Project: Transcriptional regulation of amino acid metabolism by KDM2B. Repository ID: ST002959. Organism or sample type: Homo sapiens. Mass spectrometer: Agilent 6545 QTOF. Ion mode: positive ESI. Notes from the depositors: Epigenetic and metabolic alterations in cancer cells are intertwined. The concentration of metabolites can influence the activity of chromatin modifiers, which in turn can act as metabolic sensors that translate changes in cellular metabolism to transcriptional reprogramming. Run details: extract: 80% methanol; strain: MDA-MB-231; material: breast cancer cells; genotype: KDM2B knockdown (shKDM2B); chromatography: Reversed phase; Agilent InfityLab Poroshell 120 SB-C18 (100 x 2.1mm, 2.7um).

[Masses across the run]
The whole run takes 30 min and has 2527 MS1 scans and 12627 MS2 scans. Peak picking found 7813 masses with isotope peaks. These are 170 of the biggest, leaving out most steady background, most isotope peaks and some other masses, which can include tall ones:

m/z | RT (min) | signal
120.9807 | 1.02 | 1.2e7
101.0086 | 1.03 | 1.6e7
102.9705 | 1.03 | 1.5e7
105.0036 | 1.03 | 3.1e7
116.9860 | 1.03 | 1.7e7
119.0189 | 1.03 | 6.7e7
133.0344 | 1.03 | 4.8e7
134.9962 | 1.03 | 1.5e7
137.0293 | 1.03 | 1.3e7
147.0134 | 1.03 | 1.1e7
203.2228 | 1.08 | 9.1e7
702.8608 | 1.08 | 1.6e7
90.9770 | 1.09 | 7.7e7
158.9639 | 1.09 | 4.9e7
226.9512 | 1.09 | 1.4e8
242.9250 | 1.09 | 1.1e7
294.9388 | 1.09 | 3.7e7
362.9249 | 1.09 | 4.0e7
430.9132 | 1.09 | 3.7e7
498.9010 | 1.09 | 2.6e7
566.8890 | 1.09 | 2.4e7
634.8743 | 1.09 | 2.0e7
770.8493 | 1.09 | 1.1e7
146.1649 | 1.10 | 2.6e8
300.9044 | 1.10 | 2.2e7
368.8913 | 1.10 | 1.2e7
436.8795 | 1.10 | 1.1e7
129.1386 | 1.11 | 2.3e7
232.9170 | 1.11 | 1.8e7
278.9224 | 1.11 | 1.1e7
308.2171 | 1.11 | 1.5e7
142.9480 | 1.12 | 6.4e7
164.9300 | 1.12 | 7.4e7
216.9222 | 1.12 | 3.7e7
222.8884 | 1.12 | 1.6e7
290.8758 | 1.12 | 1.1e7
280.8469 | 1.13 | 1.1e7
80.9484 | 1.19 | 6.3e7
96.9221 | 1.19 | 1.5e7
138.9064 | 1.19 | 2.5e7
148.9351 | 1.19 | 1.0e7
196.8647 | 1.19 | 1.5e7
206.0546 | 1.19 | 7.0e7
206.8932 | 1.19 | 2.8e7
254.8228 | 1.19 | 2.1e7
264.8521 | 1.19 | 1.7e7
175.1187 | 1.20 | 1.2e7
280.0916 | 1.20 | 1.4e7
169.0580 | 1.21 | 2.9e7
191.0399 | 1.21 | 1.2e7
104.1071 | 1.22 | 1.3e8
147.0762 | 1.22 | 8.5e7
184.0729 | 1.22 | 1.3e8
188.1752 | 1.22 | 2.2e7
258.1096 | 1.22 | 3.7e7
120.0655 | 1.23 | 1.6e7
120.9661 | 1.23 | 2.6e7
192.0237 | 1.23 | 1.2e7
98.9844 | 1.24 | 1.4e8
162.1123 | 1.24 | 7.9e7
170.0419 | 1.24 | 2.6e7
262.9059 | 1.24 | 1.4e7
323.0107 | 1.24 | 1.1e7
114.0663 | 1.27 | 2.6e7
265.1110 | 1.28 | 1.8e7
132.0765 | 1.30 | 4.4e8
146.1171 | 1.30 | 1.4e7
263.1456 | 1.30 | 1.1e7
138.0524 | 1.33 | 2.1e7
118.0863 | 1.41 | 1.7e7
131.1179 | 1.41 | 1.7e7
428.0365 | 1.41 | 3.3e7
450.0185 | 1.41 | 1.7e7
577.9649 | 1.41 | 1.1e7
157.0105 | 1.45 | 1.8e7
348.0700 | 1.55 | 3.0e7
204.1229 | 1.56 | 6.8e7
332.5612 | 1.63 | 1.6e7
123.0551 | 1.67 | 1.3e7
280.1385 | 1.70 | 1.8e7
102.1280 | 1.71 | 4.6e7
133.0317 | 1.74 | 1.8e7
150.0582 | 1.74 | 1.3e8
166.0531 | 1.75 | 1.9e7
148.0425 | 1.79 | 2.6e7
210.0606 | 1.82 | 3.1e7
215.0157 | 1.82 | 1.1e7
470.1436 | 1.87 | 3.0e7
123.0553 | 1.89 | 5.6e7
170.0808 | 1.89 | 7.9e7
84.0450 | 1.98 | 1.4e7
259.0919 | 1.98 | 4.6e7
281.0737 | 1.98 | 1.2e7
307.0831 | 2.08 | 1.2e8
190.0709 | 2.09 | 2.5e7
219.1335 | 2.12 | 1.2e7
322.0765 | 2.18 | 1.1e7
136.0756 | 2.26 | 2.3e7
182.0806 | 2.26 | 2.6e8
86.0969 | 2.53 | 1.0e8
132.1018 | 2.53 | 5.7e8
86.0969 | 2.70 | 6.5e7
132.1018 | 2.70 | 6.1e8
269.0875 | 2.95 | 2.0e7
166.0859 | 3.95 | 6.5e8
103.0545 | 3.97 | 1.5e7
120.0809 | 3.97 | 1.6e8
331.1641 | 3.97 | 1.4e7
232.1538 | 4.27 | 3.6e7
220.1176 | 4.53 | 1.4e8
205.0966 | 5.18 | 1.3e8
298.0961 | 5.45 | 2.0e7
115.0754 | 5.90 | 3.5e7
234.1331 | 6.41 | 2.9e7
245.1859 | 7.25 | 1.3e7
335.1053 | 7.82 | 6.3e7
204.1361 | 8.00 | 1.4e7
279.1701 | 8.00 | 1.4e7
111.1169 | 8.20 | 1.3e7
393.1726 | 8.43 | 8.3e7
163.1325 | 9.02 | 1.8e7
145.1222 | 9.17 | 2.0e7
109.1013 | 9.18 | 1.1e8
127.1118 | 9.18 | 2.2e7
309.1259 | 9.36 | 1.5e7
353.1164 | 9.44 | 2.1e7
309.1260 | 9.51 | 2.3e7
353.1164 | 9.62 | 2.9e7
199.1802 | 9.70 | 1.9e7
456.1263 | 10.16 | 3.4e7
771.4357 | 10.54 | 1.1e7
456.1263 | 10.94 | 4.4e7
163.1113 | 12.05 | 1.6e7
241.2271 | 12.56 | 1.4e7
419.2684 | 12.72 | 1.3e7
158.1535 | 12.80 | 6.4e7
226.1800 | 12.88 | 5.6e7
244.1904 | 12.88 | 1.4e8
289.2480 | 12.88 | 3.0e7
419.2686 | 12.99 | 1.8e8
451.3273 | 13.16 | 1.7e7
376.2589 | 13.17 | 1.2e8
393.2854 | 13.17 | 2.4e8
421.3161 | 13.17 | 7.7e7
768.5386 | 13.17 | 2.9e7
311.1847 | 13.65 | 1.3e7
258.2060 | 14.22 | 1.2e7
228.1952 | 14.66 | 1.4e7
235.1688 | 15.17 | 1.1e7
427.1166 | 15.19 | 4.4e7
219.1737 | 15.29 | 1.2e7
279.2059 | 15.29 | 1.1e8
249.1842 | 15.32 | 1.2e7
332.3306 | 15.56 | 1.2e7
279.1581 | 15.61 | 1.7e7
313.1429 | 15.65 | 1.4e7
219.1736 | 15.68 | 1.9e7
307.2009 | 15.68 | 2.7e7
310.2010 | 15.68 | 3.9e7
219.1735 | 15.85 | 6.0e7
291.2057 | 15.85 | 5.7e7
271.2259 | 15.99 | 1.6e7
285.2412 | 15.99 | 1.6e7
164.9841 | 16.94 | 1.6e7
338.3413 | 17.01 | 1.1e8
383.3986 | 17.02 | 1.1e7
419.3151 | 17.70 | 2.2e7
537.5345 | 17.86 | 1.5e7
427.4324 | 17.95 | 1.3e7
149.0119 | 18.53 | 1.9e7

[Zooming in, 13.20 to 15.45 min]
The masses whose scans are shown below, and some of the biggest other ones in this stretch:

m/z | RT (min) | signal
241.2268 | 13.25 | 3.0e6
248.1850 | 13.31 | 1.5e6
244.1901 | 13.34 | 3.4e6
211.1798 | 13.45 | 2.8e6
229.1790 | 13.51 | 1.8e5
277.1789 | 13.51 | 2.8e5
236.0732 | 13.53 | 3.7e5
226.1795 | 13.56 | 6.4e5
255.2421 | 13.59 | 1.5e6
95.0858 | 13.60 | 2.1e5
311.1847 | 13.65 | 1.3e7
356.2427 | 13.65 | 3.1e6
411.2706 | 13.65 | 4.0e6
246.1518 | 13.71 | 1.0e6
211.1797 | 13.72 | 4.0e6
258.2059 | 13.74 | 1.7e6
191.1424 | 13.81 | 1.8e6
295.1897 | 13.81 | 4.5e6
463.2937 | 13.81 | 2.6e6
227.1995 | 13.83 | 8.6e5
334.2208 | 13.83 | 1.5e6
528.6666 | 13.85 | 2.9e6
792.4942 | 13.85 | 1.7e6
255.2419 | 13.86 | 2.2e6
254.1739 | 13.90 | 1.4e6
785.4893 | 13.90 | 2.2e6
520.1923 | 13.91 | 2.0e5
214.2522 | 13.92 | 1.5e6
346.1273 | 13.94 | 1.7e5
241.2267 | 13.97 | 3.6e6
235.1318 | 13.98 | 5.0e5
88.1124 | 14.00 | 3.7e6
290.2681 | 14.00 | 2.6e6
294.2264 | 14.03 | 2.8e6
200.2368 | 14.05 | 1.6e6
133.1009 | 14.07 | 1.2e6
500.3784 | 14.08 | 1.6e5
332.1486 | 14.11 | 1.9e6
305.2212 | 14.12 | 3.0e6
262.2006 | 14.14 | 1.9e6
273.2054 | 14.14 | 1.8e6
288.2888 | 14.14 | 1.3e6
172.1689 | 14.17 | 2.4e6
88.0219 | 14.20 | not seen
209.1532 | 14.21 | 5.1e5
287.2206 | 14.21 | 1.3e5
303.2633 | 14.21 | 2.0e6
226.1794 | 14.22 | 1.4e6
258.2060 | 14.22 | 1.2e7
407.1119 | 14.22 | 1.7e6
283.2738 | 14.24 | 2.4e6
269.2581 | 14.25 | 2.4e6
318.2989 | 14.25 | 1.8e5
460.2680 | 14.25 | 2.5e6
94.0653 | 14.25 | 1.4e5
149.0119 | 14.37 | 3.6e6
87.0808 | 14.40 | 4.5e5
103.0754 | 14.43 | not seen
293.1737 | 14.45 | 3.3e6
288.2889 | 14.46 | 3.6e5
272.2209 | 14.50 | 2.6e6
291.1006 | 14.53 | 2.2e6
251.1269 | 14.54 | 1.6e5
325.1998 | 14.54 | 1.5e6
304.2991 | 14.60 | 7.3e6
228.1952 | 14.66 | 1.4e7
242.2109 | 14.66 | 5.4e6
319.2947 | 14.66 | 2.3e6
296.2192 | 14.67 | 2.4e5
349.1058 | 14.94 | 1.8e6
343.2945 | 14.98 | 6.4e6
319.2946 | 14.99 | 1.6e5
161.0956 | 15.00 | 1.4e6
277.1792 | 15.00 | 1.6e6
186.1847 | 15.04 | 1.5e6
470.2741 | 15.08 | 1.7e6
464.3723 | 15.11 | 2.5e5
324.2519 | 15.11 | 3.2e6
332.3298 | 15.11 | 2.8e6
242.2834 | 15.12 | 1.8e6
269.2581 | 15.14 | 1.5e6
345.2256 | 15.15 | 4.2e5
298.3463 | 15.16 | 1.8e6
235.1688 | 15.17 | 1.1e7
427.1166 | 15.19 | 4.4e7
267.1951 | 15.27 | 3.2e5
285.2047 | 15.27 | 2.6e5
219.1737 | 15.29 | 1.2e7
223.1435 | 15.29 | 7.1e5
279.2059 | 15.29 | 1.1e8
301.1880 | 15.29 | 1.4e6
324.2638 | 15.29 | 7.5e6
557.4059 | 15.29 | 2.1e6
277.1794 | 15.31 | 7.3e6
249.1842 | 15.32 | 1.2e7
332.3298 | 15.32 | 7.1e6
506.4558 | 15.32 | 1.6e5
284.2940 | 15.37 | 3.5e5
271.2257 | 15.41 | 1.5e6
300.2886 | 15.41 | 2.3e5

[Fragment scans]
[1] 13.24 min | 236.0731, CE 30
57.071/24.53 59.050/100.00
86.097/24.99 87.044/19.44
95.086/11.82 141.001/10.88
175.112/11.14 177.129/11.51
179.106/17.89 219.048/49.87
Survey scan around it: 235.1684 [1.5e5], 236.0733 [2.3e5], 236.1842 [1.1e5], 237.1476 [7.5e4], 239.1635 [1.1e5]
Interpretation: The ion is C12H14NO2S+. Another ion of the same compound would help confirm this.
Assigned peaks: 57.071 = C4H9+ | 59.050 = C3H7O+ | 87.044 = C4H7O2+ | 95.086 = C7H11+ | 141.001 = C6H5O2S+ | 219.048 = C12H11O2S+

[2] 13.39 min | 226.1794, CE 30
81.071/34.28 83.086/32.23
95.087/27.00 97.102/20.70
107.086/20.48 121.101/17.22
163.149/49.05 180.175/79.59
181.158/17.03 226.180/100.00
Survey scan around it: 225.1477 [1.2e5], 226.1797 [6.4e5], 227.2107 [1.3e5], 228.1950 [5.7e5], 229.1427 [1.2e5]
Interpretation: The ion is C13H24NO2+.
Assigned peaks: 81.071 = C6H9+ | 83.086 = C6H11+ | 95.087 = C7H11+ | 97.102 = C7H13+ | 107.086 = C8H11+ | 121.101 = C9H13+ | 163.149 = C12H19+ | 180.175 = C12H22N+ | 226.180 = precursor
Chance of each structure: 13-amino-13-oxotridecanoic acid, NC(=O)CCCCCCCCCCCC(=O)O as [M+H-H2O]+ (in silico): 0.09 | azacyclotetradecane-2,14-dione, O=C1CCCCCCCCCCCC(=O)N1 as [M+H]+: 0.03 | 12-(methylamino)-12-oxododecanoic acid, CNC(=O)CCCCCCCCCCC(=O)O as [M+H-H2O]+: 0.03 | none of these: 0.85

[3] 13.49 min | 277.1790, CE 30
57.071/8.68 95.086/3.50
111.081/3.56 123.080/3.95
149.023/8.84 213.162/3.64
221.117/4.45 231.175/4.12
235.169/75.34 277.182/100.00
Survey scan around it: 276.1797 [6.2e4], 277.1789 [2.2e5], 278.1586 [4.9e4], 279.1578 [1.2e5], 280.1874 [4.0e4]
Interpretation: The ion is C17H25O3+.
Assigned peaks: 57.071 = C4H9+ | 95.086 = C7H11+ | 111.081 = C7H11O+ | 123.080 = C8H11O+ | 149.023 = C8H5O3+ | 221.117 = C13H17O3+ | 231.175 = C16H23O+ | 235.169 = C15H23O2+ | 277.182 = precursor

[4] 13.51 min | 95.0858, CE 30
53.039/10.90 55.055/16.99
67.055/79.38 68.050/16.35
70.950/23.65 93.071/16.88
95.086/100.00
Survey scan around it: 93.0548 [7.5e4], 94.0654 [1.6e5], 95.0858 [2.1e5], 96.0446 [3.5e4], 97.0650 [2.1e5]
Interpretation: The ion is C7H11+.
Assigned peaks: 53.039 = C4H5+ | 55.055 = C4H7+ | 67.055 = C5H7+ | 95.086 = precursor

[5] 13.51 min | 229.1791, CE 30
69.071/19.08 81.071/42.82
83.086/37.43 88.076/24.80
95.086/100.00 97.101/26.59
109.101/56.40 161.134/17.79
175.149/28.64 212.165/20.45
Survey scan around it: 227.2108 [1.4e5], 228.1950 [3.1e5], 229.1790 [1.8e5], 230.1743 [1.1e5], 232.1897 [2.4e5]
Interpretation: Ion C13H25O3+, likely [M+H]+ of C13H24O3; structure open.
Assigned peaks: 69.071 = C5H9+ | 81.071 = C6H9+ | 83.086 = C6H11+ | 95.086 = C7H11+ | 97.101 = C7H13+ | 109.101 = C8H13+ | 161.134 = C12H17+ | 175.149 = C13H19+

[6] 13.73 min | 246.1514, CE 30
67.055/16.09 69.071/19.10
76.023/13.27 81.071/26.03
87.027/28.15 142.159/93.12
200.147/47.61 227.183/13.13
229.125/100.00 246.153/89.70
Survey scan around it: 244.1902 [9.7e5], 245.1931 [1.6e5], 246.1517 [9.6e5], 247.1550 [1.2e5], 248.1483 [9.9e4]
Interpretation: The ion is C12H24NO2S+. Likely class: Carboxylic acids and derivatives.
Assigned peaks: 67.055 = C5H7+ | 69.071 = C5H9+ | 76.023 = C2H6NS+ | 81.071 = C6H9+ | 87.027 = C4H7S+ | 142.159 = C9H20N+ | 200.147 = C11H22NS+ | 246.153 = precursor

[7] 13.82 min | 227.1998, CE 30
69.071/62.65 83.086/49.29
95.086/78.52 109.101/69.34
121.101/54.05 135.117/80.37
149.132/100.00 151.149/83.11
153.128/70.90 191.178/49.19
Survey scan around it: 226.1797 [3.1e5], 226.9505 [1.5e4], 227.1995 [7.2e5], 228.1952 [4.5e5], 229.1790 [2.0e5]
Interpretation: Ion C14H27O2+, likely [M+H]+ of C14H26O2; structure open.
Assigned peaks: 69.071 = C5H9+ | 83.086 = C6H11+ | 95.086 = C7H11+ | 109.101 = C8H13+ | 121.101 = C9H13+ | 151.149 = C11H19+ | 153.128 = C10H17O+

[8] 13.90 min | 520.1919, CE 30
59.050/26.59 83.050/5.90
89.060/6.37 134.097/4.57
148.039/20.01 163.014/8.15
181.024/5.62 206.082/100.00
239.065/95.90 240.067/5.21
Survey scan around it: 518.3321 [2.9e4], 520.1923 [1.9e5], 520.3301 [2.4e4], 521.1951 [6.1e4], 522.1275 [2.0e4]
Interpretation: Ranked ion formulas (unconfirmed): C24H30N3O10+, score 0.28. Low-mass fragments fit 89.060 C4H9O2+, 83.050 C5H7O+, 59.050 C3H7O+.

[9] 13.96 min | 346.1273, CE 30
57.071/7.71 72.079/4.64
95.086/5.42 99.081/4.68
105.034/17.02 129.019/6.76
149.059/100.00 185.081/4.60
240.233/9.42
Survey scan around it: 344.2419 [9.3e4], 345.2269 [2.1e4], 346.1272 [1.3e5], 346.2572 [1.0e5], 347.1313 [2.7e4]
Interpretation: The ion is C18H20NO6+. This scan alone may not settle the call.

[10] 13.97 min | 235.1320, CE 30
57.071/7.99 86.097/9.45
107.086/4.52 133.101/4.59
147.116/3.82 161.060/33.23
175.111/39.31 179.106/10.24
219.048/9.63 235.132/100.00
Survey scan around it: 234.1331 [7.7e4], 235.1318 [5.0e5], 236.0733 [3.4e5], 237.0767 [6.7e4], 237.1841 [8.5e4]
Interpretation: Precursor loses C2H4O2 to 175.111. Low-mass fragments fit 133.101 C10H13+, 107.086 C8H11+, 86.097 C5H12N+.

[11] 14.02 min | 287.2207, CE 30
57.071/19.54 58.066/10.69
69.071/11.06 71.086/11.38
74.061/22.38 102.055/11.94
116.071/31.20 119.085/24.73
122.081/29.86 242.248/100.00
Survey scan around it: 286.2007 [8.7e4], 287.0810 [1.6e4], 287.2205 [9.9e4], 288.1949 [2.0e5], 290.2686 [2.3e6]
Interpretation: Best ion formula, uncertain: C16H31O4+. Much of the strong signal is not assigned to this ion.

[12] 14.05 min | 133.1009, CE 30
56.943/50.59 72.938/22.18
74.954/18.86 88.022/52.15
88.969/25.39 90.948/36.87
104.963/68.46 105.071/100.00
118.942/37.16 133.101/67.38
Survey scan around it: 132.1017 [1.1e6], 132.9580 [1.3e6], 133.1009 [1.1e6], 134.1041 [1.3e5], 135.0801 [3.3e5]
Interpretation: The ion is C10H13+. Much of the strong signal is not assigned to this ion. The spectrum may be mixed.

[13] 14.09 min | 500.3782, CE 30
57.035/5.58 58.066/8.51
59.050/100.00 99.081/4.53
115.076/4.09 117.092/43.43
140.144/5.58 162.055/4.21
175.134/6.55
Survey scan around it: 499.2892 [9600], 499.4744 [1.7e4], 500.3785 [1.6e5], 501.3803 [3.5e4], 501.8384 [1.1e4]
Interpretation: [M+NH4]+ of C24H50O9, probably PPG (8), CC(O)COC(C)COC(C)COC(C)COC(C)COC(C)COC(C)COC(C)CO. Likely class: Organooxygen compounds.
Assigned peaks: 57.035 = C3H5O+ | 59.050 = C3H7O+ | 99.081 = C6H11O+ | 115.076 = C6H11O2+ | 117.092 = C6H13O2+ | 162.055 = C9H8NO2+ | 175.134 = C9H19O3+
Chance of each structure for C24H50O9 [M+NH4]+: PPG (8), CC(O)COC(C)COC(C)COC(C)COC(C)COC(C)COC(C)COC(C)CO: 0.71 | CC(O)COC(C)COC(C)COC(C)COCC(C)OCC(C)OCC(C)OCC(C)O: 0.06 | none of these: 0.23

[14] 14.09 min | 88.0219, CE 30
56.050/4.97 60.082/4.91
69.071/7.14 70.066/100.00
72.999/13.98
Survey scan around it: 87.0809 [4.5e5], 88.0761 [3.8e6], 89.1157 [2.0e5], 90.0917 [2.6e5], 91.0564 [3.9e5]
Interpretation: Unassigned.

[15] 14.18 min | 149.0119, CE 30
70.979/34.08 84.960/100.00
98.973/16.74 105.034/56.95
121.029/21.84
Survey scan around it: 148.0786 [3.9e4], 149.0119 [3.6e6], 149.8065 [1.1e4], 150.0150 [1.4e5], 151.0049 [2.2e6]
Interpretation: Likely inorganic or metal-containing ion.

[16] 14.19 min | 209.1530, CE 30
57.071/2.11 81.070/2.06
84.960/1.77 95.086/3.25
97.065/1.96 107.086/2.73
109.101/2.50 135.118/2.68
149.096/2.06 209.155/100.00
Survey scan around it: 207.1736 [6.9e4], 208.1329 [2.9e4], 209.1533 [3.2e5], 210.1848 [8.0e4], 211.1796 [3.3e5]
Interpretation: Ion C13H21O2+, likely [M+H]+ of C13H20O2; structure open.
Assigned peaks: 57.071 = C4H9+ | 81.070 = C6H9+ | 95.086 = C7H11+ | 97.065 = C6H9O+ | 107.086 = C8H11+ | 109.101 = C8H13+ | 135.118 = C10H15+ | 149.096 = C10H13O+ | 209.155 = precursor

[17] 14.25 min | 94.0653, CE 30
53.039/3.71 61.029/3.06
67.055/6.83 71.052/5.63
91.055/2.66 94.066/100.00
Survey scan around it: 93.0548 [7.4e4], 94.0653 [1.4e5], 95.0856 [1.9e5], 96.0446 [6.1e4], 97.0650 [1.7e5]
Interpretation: Best ion formula, uncertain: C6H8N+. This scan alone may not settle the call.

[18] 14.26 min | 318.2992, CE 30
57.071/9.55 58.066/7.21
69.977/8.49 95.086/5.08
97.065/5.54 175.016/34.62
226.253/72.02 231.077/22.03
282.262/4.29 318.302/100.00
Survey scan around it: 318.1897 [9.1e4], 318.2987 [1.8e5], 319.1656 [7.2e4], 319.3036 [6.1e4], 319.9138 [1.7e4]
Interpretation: Best ion formula, uncertain: C18H40NO3+. This spectrum alone may not be enough to confirm it.
Assigned peaks: 57.071 = C4H9+ | 58.066 = C3H8N+ | 95.086 = C7H11+ | 97.065 = C6H9O+ | 226.253 = C15H32N+ | 318.302 = precursor

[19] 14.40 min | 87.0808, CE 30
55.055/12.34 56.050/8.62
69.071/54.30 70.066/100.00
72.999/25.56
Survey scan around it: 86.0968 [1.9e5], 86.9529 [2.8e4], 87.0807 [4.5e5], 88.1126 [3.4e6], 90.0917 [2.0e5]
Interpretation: Precursor loses H2O to 69.071, CH4O to 55.055. Low-mass fragments fit 69.071 C5H9+, 56.050 C3H6N+.

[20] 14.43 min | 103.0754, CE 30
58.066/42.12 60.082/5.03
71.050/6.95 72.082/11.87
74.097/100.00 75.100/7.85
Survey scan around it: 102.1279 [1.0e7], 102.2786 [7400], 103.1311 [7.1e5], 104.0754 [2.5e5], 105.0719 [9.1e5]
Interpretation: Best ion formula, uncertain: C5H11O2+.

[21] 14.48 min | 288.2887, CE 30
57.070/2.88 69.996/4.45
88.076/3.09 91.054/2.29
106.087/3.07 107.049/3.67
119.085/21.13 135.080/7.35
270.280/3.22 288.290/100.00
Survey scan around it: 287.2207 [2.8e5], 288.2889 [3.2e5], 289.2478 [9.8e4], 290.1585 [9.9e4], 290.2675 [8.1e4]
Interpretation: Ion C17H38NO2+, likely [M+NH4]+ of C17H34O2; structure open.

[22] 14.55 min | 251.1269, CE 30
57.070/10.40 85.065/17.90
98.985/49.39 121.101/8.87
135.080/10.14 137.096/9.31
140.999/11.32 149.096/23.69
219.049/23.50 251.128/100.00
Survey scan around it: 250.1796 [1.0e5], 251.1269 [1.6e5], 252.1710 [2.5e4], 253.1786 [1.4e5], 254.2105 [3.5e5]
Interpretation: Best ion formula, uncertain: C14H19O4+.
Assigned peaks: 57.070 = C4H9+ | 85.065 = C5H9O+ | 121.101 = C9H13+ | 135.080 = C9H11O+ | 137.096 = C9H13O+ | 149.096 = C10H13O+ | 251.128 = precursor

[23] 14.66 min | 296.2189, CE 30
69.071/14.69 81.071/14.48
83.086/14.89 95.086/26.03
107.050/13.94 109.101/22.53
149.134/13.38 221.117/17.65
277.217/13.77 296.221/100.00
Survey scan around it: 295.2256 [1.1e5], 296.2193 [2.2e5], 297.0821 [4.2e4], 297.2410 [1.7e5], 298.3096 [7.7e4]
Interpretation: Best ion formula, uncertain: C15H31NNaO3+. Another ion of the same compound would help confirm this.
Assigned peaks: 69.071 = C5H9+ | 81.071 = C6H9+ | 83.086 = C6H11+ | 95.086 = C7H11+ | 107.050 = C7H7O+ | 109.101 = C8H13+ | 149.134 = C11H17+ | 296.221 = precursor

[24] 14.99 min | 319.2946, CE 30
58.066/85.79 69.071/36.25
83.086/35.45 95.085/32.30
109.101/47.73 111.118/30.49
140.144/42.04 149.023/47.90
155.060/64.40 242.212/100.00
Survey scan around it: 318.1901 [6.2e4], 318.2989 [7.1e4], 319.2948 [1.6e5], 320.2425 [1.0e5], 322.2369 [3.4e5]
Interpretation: Low-mass fragments fit 111.118 C8H15+, 109.101 C8H13+, 95.085 C7H11+, 83.086 C6H11+, 69.071 C5H9+, 58.066 C3H8N+.

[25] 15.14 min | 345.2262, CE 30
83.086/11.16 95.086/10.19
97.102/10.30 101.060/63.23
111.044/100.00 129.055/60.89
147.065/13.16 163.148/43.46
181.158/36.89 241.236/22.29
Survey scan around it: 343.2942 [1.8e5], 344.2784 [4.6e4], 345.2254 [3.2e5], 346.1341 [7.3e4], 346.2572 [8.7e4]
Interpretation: Ion C18H33O6+, likely [M+H]+ of C18H32O6; structure open.
Assigned peaks: 83.086 = C6H11+ | 95.086 = C7H11+ | 97.102 = C7H13+ | 101.060 = C5H9O2+ | 111.044 = C6H7O2+ | 129.055 = C6H9O3+ | 147.065 = C6H11O4+ | 163.148 = C12H19+
Chance of each structure for C18H32O6 [M+H]+: O=C(O)CCCCCCCCCCCOC(=O)CCCCC(=O)O (in silico): 0.13 | none of these: 0.87

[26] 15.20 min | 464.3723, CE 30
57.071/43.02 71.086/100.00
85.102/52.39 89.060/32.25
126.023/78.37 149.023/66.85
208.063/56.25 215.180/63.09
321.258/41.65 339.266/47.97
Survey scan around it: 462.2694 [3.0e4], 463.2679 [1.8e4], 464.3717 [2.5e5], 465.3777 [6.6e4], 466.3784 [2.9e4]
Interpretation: The ion is C28H50NO4+. Likely class: Benzene and substituted derivatives.
Assigned peaks: 57.071 = C4H9+ | 71.086 = C5H11+ | 85.102 = C6H13+ | 149.023 = C8H5O3+ | 215.180 = C16H23+
Chance of each structure for C28H46O4 [M+NH4]+: Didecyl phthalate, CCCCCCCCCCOC(=O)c1ccccc1C(=O)OCCCCCCCCCC: 0.18 | none of these: 0.82

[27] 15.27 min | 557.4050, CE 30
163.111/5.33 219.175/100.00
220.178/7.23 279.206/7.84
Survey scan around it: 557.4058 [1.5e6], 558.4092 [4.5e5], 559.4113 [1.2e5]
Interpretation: The ion is C32H53N4O4+. Likely class: Benzene and substituted derivatives.
Assigned peaks: 219.175 = C15H23O+
Chance of each structure for C16H26N2O2 [2M+H]+: (3,5-ditert-butyl-4-hydroxyphenyl)methylurea, CC(C)(C)c1cc(CNC(N)=O)cc(C(C)(C)C)c1O: 0.29 | CN(Cc1cc(C(C)(C)C)c(O)c(C(C)(C)C)c1)N=O (in silico): 0.10 | none of these: 0.61

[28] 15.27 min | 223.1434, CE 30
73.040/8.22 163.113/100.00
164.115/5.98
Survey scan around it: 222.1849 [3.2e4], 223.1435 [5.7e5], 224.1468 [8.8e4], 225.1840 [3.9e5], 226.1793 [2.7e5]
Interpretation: The ion is C12H19N2O2+.
Assigned peaks: 73.040 = C2H5N2O+ | 163.113 = C11H15O+

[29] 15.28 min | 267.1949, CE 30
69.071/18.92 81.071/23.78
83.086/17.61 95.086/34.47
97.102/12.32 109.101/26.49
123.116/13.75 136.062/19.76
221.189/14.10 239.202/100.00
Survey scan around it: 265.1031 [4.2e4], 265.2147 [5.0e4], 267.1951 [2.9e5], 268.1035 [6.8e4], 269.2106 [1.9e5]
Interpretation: The ion is C16H27O3+.
Assigned peaks: 69.071 = C5H9+ | 81.071 = C6H9+ | 83.086 = C6H11+ | 95.086 = C7H11+ | 97.102 = C7H13+ | 109.101 = C8H13+ | 123.116 = C9H15+ | 239.202 = C15H27O2+

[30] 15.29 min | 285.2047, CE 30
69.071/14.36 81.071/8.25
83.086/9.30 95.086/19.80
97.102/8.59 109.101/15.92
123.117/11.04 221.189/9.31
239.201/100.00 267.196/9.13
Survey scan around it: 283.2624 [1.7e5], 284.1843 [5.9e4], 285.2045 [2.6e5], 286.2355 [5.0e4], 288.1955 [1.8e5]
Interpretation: Ion C16H29O4+, likely [M+H]+ of C16H28O4; structure open.
Assigned peaks: 69.071 = C5H9+ | 81.071 = C6H9+ | 83.086 = C6H11+ | 95.086 = C7H11+ | 97.102 = C7H13+ | 109.101 = C8H13+ | 123.117 = C9H15+ | 239.201 = C15H27O2+ | 267.196 = C16H27O3+

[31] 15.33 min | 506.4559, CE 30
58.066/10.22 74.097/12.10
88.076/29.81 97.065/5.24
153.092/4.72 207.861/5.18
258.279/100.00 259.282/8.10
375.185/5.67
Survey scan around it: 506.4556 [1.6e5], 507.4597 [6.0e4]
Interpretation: Best ion formula, uncertain: C32H60NO3+.
Assigned peaks: 97.065 = C6H9O+ | 153.092 = C9H13O2+ | 258.279 = C16H36NO+

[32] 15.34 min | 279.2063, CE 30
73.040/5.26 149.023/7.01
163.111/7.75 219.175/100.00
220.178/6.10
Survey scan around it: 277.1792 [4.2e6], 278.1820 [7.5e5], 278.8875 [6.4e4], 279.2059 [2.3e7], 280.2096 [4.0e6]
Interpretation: Ion C16H27N2O2+, likely [M+H]+ of C16H26N2O2; structure open. Likely class: Benzene and substituted derivatives.
Assigned peaks: 73.040 = C2H5N2O+ | 219.175 = C15H23O+

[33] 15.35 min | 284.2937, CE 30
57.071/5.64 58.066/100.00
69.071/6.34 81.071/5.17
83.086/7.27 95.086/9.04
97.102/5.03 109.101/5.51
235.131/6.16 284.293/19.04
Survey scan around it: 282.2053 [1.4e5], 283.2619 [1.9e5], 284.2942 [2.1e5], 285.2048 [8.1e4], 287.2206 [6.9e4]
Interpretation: The ion is C18H38NO+. Another ion of the same compound would help confirm this.
Assigned peaks: 57.071 = C4H9+ | 69.071 = C5H9+ | 81.071 = C6H9+ | 83.086 = C6H11+ | 95.086 = C7H11+ | 97.102 = C7H13+ | 109.101 = C8H13+ | 284.293 = precursor

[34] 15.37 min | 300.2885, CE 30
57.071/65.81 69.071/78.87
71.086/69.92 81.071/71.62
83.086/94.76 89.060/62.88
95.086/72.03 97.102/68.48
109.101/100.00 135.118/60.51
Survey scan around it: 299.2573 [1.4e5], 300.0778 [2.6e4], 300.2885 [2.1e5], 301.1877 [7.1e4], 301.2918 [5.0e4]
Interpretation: The ion is C18H38NO2+.
Assigned peaks: 57.071 = C4H9+ | 69.071 = C5H9+ | 71.086 = C5H11+ | 81.071 = C6H9+ | 83.086 = C6H11+ | 95.086 = C7H11+ | 97.102 = C7H13+ | 109.101 = C8H13+ | 135.118 = C10H15+

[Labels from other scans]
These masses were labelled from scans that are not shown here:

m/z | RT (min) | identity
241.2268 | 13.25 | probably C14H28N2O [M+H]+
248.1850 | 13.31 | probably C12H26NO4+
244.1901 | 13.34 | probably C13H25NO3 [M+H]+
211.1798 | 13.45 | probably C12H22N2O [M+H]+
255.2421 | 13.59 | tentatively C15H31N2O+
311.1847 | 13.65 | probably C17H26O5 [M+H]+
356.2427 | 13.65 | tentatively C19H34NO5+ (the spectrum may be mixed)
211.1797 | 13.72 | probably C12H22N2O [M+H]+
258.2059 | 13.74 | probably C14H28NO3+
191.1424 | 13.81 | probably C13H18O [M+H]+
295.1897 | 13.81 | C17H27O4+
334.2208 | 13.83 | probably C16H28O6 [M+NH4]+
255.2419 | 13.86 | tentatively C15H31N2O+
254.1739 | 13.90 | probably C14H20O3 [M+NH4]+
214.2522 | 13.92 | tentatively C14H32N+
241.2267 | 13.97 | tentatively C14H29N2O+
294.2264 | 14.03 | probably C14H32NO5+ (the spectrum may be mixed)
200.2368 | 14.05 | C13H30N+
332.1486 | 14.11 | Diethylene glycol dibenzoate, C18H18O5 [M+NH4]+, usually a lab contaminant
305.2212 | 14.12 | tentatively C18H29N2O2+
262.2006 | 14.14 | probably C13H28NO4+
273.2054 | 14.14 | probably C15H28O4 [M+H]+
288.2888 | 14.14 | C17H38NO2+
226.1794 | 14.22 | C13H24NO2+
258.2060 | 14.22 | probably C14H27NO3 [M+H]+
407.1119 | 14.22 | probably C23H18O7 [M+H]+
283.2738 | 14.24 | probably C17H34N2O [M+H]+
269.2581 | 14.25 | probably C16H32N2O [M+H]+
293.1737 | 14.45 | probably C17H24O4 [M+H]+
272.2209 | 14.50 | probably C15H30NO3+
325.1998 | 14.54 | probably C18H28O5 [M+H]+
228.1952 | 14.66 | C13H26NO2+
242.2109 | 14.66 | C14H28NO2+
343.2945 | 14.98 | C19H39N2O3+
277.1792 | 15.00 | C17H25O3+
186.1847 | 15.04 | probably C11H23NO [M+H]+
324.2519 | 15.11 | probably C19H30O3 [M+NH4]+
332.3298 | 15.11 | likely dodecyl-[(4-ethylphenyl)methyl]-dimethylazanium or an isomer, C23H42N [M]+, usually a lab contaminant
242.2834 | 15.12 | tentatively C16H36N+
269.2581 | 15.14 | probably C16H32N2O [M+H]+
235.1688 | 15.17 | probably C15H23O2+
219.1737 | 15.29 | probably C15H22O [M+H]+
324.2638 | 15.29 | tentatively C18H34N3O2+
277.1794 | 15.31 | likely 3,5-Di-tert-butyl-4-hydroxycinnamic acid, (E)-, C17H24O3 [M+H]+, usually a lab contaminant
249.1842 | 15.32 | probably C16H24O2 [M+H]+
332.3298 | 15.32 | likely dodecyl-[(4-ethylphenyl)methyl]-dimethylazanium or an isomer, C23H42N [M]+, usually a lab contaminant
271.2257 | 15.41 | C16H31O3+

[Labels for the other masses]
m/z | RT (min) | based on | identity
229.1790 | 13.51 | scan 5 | probably C13H24O3 [M+H]+
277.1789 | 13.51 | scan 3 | C17H25O3+
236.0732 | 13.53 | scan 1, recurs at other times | probably C12H14NO2S+ (perhaps background, or a peak's tail)
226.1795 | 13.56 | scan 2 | C13H24NO2+
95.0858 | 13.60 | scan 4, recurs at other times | C7H11+ (perhaps background, or a peak's tail)
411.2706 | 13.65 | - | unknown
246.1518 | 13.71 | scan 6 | C12H24NO2S+
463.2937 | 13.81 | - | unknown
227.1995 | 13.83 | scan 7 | probably C14H26O2 [M+H]+
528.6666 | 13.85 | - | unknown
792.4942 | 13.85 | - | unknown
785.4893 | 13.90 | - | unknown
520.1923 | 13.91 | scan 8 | unknown
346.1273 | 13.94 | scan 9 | probably C18H20NO6+
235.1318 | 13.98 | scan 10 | unknown
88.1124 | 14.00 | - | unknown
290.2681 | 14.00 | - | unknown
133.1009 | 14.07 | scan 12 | probably C10H13+ (the spectrum may be mixed)
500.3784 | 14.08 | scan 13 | likely PPG (8), C24H50O9 [M+NH4]+, usually a lab contaminant
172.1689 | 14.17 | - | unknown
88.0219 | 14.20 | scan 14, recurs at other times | unknown (perhaps background, or a peak's tail)
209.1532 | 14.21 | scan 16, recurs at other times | probably C13H20O2 [M+H]+ (perhaps background, or a peak's tail)
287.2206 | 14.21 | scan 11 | tentatively C16H31O4+ (the spectrum may be mixed)
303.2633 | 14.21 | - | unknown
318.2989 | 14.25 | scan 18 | tentatively C18H40NO3+
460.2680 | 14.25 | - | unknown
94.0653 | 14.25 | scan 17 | tentatively C6H8N+
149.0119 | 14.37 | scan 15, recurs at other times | probably an inorganic or metal-containing ion (perhaps background, or a peak's tail)
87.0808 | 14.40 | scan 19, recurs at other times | unknown (perhaps background, or a peak's tail)
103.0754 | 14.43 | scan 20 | tentatively C5H11O2+ (not in the survey scan, so doubtful)
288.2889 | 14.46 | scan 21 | probably C17H34O2 [M+NH4]+
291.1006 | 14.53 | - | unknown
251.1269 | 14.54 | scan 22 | tentatively C14H19O4+
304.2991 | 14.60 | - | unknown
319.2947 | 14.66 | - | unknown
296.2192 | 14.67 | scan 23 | tentatively C15H31NNaO3+
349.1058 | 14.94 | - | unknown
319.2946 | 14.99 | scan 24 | unknown
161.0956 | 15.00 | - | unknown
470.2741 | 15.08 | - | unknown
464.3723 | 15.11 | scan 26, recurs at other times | C28H50NO4+ (perhaps background, or a peak's tail)
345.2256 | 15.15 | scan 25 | probably C18H32O6 [M+H]+
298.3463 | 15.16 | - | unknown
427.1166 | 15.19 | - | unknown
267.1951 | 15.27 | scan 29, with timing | probably [M+H-H2O]+ of the molecule that gives 285.2047 (C16H28O4)
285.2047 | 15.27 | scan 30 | probably C16H28O4 [M+H]+
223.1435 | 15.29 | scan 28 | C12H19N2O2+
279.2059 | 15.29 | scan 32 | probably C16H26N2O2 [M+H]+
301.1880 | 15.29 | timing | probably [M+Na]+ of the molecule that gives 279.2059 (C16H26N2O2)
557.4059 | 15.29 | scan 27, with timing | probably [2M+H]+ of the molecule that gives 279.2059 (C16H26N2O2)
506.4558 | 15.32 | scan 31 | tentatively C32H60NO3+
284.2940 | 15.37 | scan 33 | probably C18H38NO+
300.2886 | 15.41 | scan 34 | C18H38NO2+

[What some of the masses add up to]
- At 15.27 min, 2 masses probably come from one molecule, C16H28O4: 285.2047 [M+H]+ and 267.1951 [M+H-H2O]+.
- At 15.29 min, 3 masses probably come from one molecule, C16H26N2O2: 279.2059 [M+H]+, 301.1880 [M+Na]+ and 557.4059 [2M+H]+.